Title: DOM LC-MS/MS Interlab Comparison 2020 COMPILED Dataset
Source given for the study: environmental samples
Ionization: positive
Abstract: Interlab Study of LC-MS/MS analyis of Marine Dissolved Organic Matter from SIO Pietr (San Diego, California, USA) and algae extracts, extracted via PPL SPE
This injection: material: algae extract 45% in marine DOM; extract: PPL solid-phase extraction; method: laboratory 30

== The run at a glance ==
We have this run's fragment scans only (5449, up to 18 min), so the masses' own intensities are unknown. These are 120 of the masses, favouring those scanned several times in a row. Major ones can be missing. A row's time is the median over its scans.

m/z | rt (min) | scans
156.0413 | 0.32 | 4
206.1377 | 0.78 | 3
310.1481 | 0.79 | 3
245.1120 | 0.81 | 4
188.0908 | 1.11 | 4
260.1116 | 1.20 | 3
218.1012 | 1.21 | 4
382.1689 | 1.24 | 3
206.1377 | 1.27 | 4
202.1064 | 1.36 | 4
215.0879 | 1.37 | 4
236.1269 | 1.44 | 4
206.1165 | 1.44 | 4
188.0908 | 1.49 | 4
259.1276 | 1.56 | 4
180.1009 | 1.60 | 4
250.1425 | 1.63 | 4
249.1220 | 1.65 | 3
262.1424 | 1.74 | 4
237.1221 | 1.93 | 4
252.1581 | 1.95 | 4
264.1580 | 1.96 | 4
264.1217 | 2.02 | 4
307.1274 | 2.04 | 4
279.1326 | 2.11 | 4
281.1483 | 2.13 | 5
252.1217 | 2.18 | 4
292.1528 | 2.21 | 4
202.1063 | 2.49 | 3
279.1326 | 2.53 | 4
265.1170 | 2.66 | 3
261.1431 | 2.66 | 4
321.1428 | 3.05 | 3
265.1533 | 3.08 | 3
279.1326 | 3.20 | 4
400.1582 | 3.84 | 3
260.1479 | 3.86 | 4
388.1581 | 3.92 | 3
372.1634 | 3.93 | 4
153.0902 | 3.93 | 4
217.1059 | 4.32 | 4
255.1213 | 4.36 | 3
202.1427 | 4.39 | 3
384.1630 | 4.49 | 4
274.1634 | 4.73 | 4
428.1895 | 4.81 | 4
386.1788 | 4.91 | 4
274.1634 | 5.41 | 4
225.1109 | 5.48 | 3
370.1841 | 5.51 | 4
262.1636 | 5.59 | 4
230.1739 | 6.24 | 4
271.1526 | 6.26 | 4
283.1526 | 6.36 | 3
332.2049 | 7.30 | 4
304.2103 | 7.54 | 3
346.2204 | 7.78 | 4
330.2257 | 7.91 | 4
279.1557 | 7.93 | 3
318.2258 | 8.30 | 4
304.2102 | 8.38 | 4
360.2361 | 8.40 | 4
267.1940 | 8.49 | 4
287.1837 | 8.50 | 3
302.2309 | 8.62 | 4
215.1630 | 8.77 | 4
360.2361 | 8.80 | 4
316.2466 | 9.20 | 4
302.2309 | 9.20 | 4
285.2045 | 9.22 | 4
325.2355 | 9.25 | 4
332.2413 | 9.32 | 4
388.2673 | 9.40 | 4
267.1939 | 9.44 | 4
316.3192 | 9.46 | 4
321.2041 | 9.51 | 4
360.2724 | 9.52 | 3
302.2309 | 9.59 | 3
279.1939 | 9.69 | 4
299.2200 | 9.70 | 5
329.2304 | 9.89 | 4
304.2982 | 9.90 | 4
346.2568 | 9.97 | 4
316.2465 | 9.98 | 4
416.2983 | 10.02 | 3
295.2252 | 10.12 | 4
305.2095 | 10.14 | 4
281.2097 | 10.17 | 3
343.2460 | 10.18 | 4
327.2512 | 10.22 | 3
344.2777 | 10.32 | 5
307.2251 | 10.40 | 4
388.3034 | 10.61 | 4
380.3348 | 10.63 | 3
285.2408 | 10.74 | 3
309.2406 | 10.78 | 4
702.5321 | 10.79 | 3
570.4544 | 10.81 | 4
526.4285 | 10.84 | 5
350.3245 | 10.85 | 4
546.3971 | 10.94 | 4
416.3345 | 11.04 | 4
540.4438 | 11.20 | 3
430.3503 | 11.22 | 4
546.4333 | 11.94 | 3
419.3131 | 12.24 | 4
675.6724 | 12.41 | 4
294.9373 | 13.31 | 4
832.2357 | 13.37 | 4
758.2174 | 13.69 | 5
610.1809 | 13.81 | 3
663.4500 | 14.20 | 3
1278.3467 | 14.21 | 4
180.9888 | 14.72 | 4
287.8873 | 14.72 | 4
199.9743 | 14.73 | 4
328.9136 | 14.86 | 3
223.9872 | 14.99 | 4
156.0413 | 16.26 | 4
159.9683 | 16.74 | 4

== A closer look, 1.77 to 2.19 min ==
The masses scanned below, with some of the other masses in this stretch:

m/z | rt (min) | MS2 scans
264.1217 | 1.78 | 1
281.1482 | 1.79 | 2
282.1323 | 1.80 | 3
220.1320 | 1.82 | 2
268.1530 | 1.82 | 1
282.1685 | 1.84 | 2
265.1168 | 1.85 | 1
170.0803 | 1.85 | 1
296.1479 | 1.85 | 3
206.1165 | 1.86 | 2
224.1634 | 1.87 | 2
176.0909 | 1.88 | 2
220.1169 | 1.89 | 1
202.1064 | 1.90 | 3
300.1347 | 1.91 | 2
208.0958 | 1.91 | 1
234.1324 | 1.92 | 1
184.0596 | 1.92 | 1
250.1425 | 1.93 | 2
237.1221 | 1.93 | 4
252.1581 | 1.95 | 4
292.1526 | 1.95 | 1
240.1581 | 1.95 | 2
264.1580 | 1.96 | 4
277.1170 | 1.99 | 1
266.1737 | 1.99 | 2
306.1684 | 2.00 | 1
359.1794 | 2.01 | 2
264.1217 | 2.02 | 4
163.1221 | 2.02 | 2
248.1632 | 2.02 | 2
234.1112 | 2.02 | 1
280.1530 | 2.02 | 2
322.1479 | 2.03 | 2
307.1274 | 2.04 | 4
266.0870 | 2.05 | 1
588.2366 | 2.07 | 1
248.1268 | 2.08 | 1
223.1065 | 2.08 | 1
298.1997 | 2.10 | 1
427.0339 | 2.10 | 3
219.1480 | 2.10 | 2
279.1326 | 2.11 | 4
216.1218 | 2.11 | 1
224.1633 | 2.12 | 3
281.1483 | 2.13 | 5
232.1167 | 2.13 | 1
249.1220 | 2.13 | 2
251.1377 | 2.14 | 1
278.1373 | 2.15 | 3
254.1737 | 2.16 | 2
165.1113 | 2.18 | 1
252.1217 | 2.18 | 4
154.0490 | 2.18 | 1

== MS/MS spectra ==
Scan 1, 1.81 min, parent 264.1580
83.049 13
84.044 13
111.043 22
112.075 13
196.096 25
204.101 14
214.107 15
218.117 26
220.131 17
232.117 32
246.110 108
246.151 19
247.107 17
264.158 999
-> Tentative composition C15H22NO3+.

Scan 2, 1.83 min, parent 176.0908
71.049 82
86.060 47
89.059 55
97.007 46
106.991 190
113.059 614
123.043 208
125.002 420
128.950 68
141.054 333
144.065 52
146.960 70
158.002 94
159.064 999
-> Likely formula C7H10O4 ([M+NH4]+, ion C7H14NO4+). (p = 0.88).
Annotated peaks: 71.049 C4H7O+; 89.059 C4H9O2+ loss of C3H5NO2; 113.059 C6H9O2+ loss of CH5NO2; 123.043 C7H7O2+ loss of 2 H2O + NH3; 141.054 C7H9O3+ loss of H2O + NH3; 159.064 C7H11O4+ loss of NH3

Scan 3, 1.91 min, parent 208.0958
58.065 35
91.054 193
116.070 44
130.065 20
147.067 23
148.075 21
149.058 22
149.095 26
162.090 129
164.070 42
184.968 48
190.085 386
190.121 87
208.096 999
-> Likely formula C11H13NO3 ([M+H]+, ion C11H14NO3+). (p = 0.84).
Annotated peaks: 58.065 C3H8N+; 91.054 C7H7+; 116.070 C5H10NO2+ loss of C6H4O; 130.065 C9H8N+ loss of C2H6O3; 148.075 C9H10NO+ loss of C2H4O2; 149.058 C9H9O2+ loss of C2H5NO; 149.095 C10H13O+ loss of CHNO2; 162.090 C10H12NO+ loss of CH2O2; 164.070 C9H10NO2+ loss of C2H4O; 190.085 C11H12NO2+ loss of H2O; 208.096 C11H14NO3+ (precursor)

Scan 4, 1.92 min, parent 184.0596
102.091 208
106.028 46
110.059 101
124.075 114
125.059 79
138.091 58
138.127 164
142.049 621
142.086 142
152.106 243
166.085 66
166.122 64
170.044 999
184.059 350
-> Tentative composition C8H10NO4+. The call may need more than this one scan. (p = 0.63).
Annotated peaks: 106.028 C6H4NO+ loss of C2H6O3; 110.059 C6H8NO+ loss of C2H2O3; 125.059 C7H9O2+ loss of CHNO2; 142.049 C6H8NO3+ loss of C2H2O; 170.044 C7H8NO4+ loss of CH2; 184.059 C8H10NO4+ (precursor)

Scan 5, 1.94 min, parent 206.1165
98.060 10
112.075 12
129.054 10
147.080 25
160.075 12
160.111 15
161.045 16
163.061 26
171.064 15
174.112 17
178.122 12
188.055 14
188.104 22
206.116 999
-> Tentative composition C12H16NO2+.

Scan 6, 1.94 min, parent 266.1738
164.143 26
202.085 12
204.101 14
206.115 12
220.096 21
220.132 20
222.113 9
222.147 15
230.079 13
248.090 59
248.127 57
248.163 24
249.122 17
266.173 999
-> Tentative composition C15H24NO3+.

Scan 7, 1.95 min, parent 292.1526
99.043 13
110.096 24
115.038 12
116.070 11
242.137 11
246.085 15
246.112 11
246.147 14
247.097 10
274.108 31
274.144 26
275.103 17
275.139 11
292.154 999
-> Tentative composition C16H22NO4+. (p = 0.81).
Annotated peaks: 99.043 C5H7O2+; 110.096 C7H12N+; 115.038 C5H7O3+; 116.070 C5H10NO2+; 242.137 C12H20NO4+ loss of C4H2; 246.112 C14H16NO3+ loss of C2H6O; 246.147 C15H20NO2+ loss of CH2O2; 292.154 C16H22NO4+ (precursor)

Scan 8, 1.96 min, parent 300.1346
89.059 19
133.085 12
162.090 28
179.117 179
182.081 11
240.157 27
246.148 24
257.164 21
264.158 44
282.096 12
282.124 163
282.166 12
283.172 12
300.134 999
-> Tentative composition C15H23ClNO3+. A better scan would help confirm this. (p = 0.73).
Annotated peaks: 162.090 C10H12NO+; 182.081 C9H12NO3+; 240.157 C13H22NO3+ loss of C2HCl; 246.148 C15H20NO2+; 264.158 C15H22NO3+ loss of HCl; 282.124 C15H21ClNO2+ loss of H2O; 300.134 C15H23ClNO3+ (precursor)

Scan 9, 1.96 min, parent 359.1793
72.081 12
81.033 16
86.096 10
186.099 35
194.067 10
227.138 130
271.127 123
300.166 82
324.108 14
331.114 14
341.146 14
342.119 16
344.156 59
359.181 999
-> Tentative composition C16H27N2O7+. A better scan would help confirm this. (p = 0.73).
Annotated peaks: 72.081 C4H10N+; 81.033 C5H5O+; 86.096 C5H12N+; 227.138 C11H19N2O3+; 271.127 C12H19N2O5+ loss of C4H8O2; 300.166 C14H24N2O5+•; 341.146 C16H23NO7+•; 344.156 C15H24N2O7+•; 359.181 C16H27N2O7+ (precursor)

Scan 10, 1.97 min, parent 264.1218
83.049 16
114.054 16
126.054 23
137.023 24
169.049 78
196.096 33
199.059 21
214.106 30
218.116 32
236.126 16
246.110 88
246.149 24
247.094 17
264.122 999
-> Ion formula C14H18NO4+; adduct and structure open. (p = 1.00).
Annotated peaks: 83.049 C5H7O+; 114.054 C5H8NO2+; 126.054 C6H8NO2+; 137.023 C7H5O3+; 169.049 C8H9O4+ loss of C6H9N; 196.096 C10H14NO3+ loss of C4H4O; 214.106 C10H16NO4+ loss of C4H2; 218.116 C13H16NO2+ loss of CH2O2; 236.126 C13H18NO3+ loss of CO; 246.110 C14H16NO3+ loss of H2O; 247.094 C14H15O4+ loss of NH3; 264.122 C14H18NO4+ (precursor)

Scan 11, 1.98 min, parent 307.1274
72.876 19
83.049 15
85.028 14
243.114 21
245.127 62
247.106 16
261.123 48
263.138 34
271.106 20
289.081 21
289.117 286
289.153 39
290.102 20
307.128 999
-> Ion formula C15H19N2O5+; adduct and structure open. (p = 1.00).
Annotated peaks: 83.049 C5H7O+; 85.028 C4H5O2+; 245.127 C14H17N2O2+ loss of CH2O3; 247.106 C13H15N2O3+ loss of C2H4O2; 263.138 C14H19N2O3+ loss of CO2; 271.106 C15H15N2O3+ loss of 2 H2O; 289.117 C15H17N2O4+ loss of H2O; 290.102 C15H16NO5+ loss of NH3; 307.128 C15H19N2O5+ (precursor)

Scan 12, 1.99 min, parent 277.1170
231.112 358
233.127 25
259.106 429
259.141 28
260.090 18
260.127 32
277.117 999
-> Ion formula C14H17N2O4+; adduct and structure open. (p = 1.00).
Annotated peaks: 231.112 C13H15N2O2+ loss of CH2O2; 233.127 C13H17N2O2+ loss of CO2; 259.106 C14H15N2O3+ loss of H2O; 260.090 C14H14NO4+ loss of NH3; 277.117 C14H17N2O4+ (precursor)

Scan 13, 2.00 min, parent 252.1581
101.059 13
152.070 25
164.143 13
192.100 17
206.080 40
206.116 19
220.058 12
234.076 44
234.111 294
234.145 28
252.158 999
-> Tentative composition C14H22NO3+.

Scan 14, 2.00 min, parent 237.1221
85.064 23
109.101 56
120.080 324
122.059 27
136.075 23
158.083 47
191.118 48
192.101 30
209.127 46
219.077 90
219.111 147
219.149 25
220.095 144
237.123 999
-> Likely formula C12H16N2O3 ([M+H]+, ion C12H17N2O3+). (p = 0.84).
Annotated peaks: 85.064 C5H9O+; 109.101 C8H13+; 120.080 C8H10N+; 122.059 C7H8NO+; 136.075 C8H10NO+; 158.083 C10H10N2+•; 192.101 C11H14NO2+ loss of CH3NO; 209.127 C11H17N2O2+ loss of CO; 219.111 C12H15N2O2+ loss of H2O; 220.095 C12H14NO3+ loss of NH3; 237.123 C12H17N2O3+ (precursor)

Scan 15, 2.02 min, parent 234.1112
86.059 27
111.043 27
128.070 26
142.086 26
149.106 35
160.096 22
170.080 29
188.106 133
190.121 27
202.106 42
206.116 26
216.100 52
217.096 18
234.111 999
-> Ion formula C13H16NO3+; adduct and structure open. (p = 0.99).
Annotated peaks: 86.059 C4H8NO+; 111.043 C6H7O2+; 128.070 C6H10NO2+; 142.086 C7H12NO2+ loss of C6H4O; 170.080 C8H12NO3+ loss of C5H4; 188.106 C12H14NO+ loss of CH2O2; 190.121 C12H16NO+ loss of CO2; 206.116 C12H16NO2+ loss of CO; 216.100 C13H14NO2+ loss of H2O; 234.111 C13H16NO3+ (precursor)

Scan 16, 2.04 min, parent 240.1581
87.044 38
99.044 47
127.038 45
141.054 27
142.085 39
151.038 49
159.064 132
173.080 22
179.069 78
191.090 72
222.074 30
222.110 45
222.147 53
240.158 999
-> Ion formula C13H22NO3+; adduct and structure open.

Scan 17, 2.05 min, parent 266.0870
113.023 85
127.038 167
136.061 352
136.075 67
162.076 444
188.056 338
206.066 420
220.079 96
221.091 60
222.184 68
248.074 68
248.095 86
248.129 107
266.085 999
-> Likely formula C10H11N5O4 ([M+H]+, ion C10H12N5O4+). (p = 0.88). Likely class: Carboxylic acids and derivatives.
Annotated peaks: 113.023 C5H5O3+; 127.038 C6H7O3+; 136.061 C5H6N5+; 136.075 C8H10NO+; 162.076 C7H8N5+; 188.056 C8H6N5O+ loss of C2H6O3; 206.066 C8H8N5O2+ loss of C2H4O2; 266.085 C10H12N5O4+ (precursor)

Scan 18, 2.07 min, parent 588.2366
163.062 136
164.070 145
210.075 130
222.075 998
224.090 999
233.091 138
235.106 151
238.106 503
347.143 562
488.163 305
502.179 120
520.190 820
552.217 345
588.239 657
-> Mass differences fit 2 H2O to 552.217. Formula candidates: C25H38N3O13+, score 0.24.

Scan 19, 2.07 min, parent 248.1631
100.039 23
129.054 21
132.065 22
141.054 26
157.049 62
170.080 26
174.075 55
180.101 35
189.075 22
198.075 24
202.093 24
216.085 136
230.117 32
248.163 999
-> Ion formula C15H22NO2+; adduct and structure open. A better scan would help confirm this.

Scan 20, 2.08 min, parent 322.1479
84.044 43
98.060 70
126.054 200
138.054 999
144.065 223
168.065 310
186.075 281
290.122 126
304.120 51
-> Likely formula C13H23NO8 ([M+H]+, ion C13H24NO8+). (p = 0.99). Likely class: Organooxygen compounds.
Annotated peaks: 84.044 C4H6NO+; 98.060 C5H8NO+; 126.054 C6H8NO2+; 138.054 C7H8NO2+; 144.065 C6H10NO3+; 168.065 C8H10NO3+; 186.075 C8H12NO4+; 290.122 C12H20NO7+ loss of CH4O

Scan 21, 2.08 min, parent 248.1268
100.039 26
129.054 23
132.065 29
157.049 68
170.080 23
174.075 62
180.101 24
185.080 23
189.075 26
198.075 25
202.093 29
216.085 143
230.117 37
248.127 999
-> Tentative composition C14H18NO3+.

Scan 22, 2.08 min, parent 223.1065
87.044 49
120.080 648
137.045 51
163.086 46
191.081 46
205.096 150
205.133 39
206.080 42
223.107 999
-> Likely formula C11H14N2O3 ([M+H]+, ion C11H15N2O3+). (p = 0.91).
Annotated peaks: 87.044 C4H7O2+; 120.080 C8H10N+; 163.086 C9H11N2O+ loss of C2H4O2; 191.081 C10H11N2O2+ loss of CH4O; 205.096 C11H13N2O2+ loss of H2O; 206.080 C11H12NO3+ loss of NH3; 223.107 C11H15N2O3+ (precursor)

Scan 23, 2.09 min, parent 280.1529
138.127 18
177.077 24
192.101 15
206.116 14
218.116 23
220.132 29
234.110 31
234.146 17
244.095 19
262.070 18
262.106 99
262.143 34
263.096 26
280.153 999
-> Tentative composition C15H22NO4+.

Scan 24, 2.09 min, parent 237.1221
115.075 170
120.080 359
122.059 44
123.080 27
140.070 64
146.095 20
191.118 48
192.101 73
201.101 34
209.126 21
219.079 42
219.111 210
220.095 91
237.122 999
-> Ion formula C12H17N2O3+; adduct and structure open. (p = 1.00).
Annotated peaks: 115.075 C6H11O2+; 120.080 C8H10N+; 122.059 C7H8NO+; 123.080 C8H11O+; 140.070 C7H10NO2+ loss of C5H7NO; 146.095 C10H12N+ loss of C2H5NO3; 192.101 C11H14NO2+ loss of CH3NO; 201.101 C12H13N2O+ loss of 2 H2O; 219.111 C12H15N2O2+ loss of H2O; 220.095 C12H14NO3+ loss of NH3; 237.122 C12H17N2O3+ (precursor)

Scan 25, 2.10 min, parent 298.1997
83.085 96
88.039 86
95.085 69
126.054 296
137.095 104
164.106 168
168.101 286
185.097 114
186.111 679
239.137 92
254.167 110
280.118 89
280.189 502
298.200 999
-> Ion formula C16H28NO4+; adduct and structure open. (p = 1.00).
Annotated peaks: 83.085 C6H11+; 88.039 C3H6NO2+; 95.085 C7H11+; 126.054 C6H8NO2+; 137.095 C9H13O+; 164.106 C10H14NO+; 168.101 C9H14NO2+; 186.111 C9H16NO3+; 280.189 C16H26NO3+ loss of H2O; 298.200 C16H28NO4+ (precursor)

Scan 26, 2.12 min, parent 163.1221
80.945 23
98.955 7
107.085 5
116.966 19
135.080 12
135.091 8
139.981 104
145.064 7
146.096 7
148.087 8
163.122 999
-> Ion formula C10H15N2+; adduct and structure open. This ion alone may not settle the call.

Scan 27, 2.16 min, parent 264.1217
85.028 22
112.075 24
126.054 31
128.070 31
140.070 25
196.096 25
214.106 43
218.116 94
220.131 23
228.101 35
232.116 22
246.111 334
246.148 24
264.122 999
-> Ion formula C14H18NO4+; adduct and structure open. (p = 1.00).
Annotated peaks: 85.028 C4H5O2+; 112.075 C6H10NO+; 126.054 C6H8NO2+; 128.070 C6H10NO2+; 140.070 C7H10NO2+; 196.096 C10H14NO3+ loss of C4H4O; 214.106 C10H16NO4+ loss of C4H2; 218.116 C13H16NO2+ loss of CH2O2; 220.131 C13H18NO2+ loss of CO2; 228.101 C14H14NO2+ loss of 2 H2O; 246.111 C14H16NO3+ loss of H2O; 264.122 C14H18NO4+ (precursor)

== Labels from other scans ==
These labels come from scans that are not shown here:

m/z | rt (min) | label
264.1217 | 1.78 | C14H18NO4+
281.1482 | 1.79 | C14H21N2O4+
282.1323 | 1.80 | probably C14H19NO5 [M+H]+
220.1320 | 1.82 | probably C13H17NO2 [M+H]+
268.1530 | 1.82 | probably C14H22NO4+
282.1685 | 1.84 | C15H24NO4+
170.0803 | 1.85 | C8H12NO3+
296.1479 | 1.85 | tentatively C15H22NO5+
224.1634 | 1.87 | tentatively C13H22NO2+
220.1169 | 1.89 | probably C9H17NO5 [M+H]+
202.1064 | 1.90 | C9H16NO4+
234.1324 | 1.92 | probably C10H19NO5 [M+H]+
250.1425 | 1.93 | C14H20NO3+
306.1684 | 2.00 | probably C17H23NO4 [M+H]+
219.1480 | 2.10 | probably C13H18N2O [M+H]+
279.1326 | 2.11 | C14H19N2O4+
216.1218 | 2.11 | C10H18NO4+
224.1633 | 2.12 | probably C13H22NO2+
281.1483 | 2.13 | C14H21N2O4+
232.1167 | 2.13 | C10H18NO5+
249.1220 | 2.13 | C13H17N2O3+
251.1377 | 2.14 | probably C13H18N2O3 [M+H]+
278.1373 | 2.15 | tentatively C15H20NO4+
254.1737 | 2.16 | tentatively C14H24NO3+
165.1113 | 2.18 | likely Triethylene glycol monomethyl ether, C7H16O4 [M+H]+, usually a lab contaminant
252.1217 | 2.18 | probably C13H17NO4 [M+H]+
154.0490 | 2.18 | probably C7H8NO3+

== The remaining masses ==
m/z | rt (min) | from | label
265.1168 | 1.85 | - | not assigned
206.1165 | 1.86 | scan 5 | tentatively C12H16NO2+
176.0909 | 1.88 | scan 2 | probably C7H10O4 [M+NH4]+
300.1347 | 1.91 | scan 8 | tentatively C15H23ClNO3+
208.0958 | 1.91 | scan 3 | probably C11H13NO3 [M+H]+
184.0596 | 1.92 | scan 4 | tentatively C8H10NO4+
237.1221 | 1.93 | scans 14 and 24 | probably C12H16N2O3 [M+H]+
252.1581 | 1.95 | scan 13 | tentatively C14H22NO3+
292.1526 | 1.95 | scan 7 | tentatively C16H22NO4+
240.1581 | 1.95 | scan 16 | probably C13H22NO3+
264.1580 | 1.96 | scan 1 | tentatively C15H22NO3+
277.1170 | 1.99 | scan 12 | C14H17N2O4+
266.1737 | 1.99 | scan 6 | tentatively C15H24NO3+
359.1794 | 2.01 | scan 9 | tentatively C16H27N2O7+
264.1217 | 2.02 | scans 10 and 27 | C14H18NO4+
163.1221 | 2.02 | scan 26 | probably C10H15N2+
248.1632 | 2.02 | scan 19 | probably C15H22NO2+
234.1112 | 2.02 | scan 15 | C13H16NO3+
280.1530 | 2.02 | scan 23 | tentatively C15H22NO4+
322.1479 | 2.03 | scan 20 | probably C13H23NO8 [M+H]+
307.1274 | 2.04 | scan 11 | C15H19N2O5+
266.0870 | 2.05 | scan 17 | probably C10H11N5O4 [M+H]+
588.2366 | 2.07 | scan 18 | not assigned
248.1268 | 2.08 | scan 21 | tentatively C14H18NO3+
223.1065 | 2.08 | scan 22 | probably C11H14N2O3 [M+H]+
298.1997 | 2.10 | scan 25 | C16H28NO4+
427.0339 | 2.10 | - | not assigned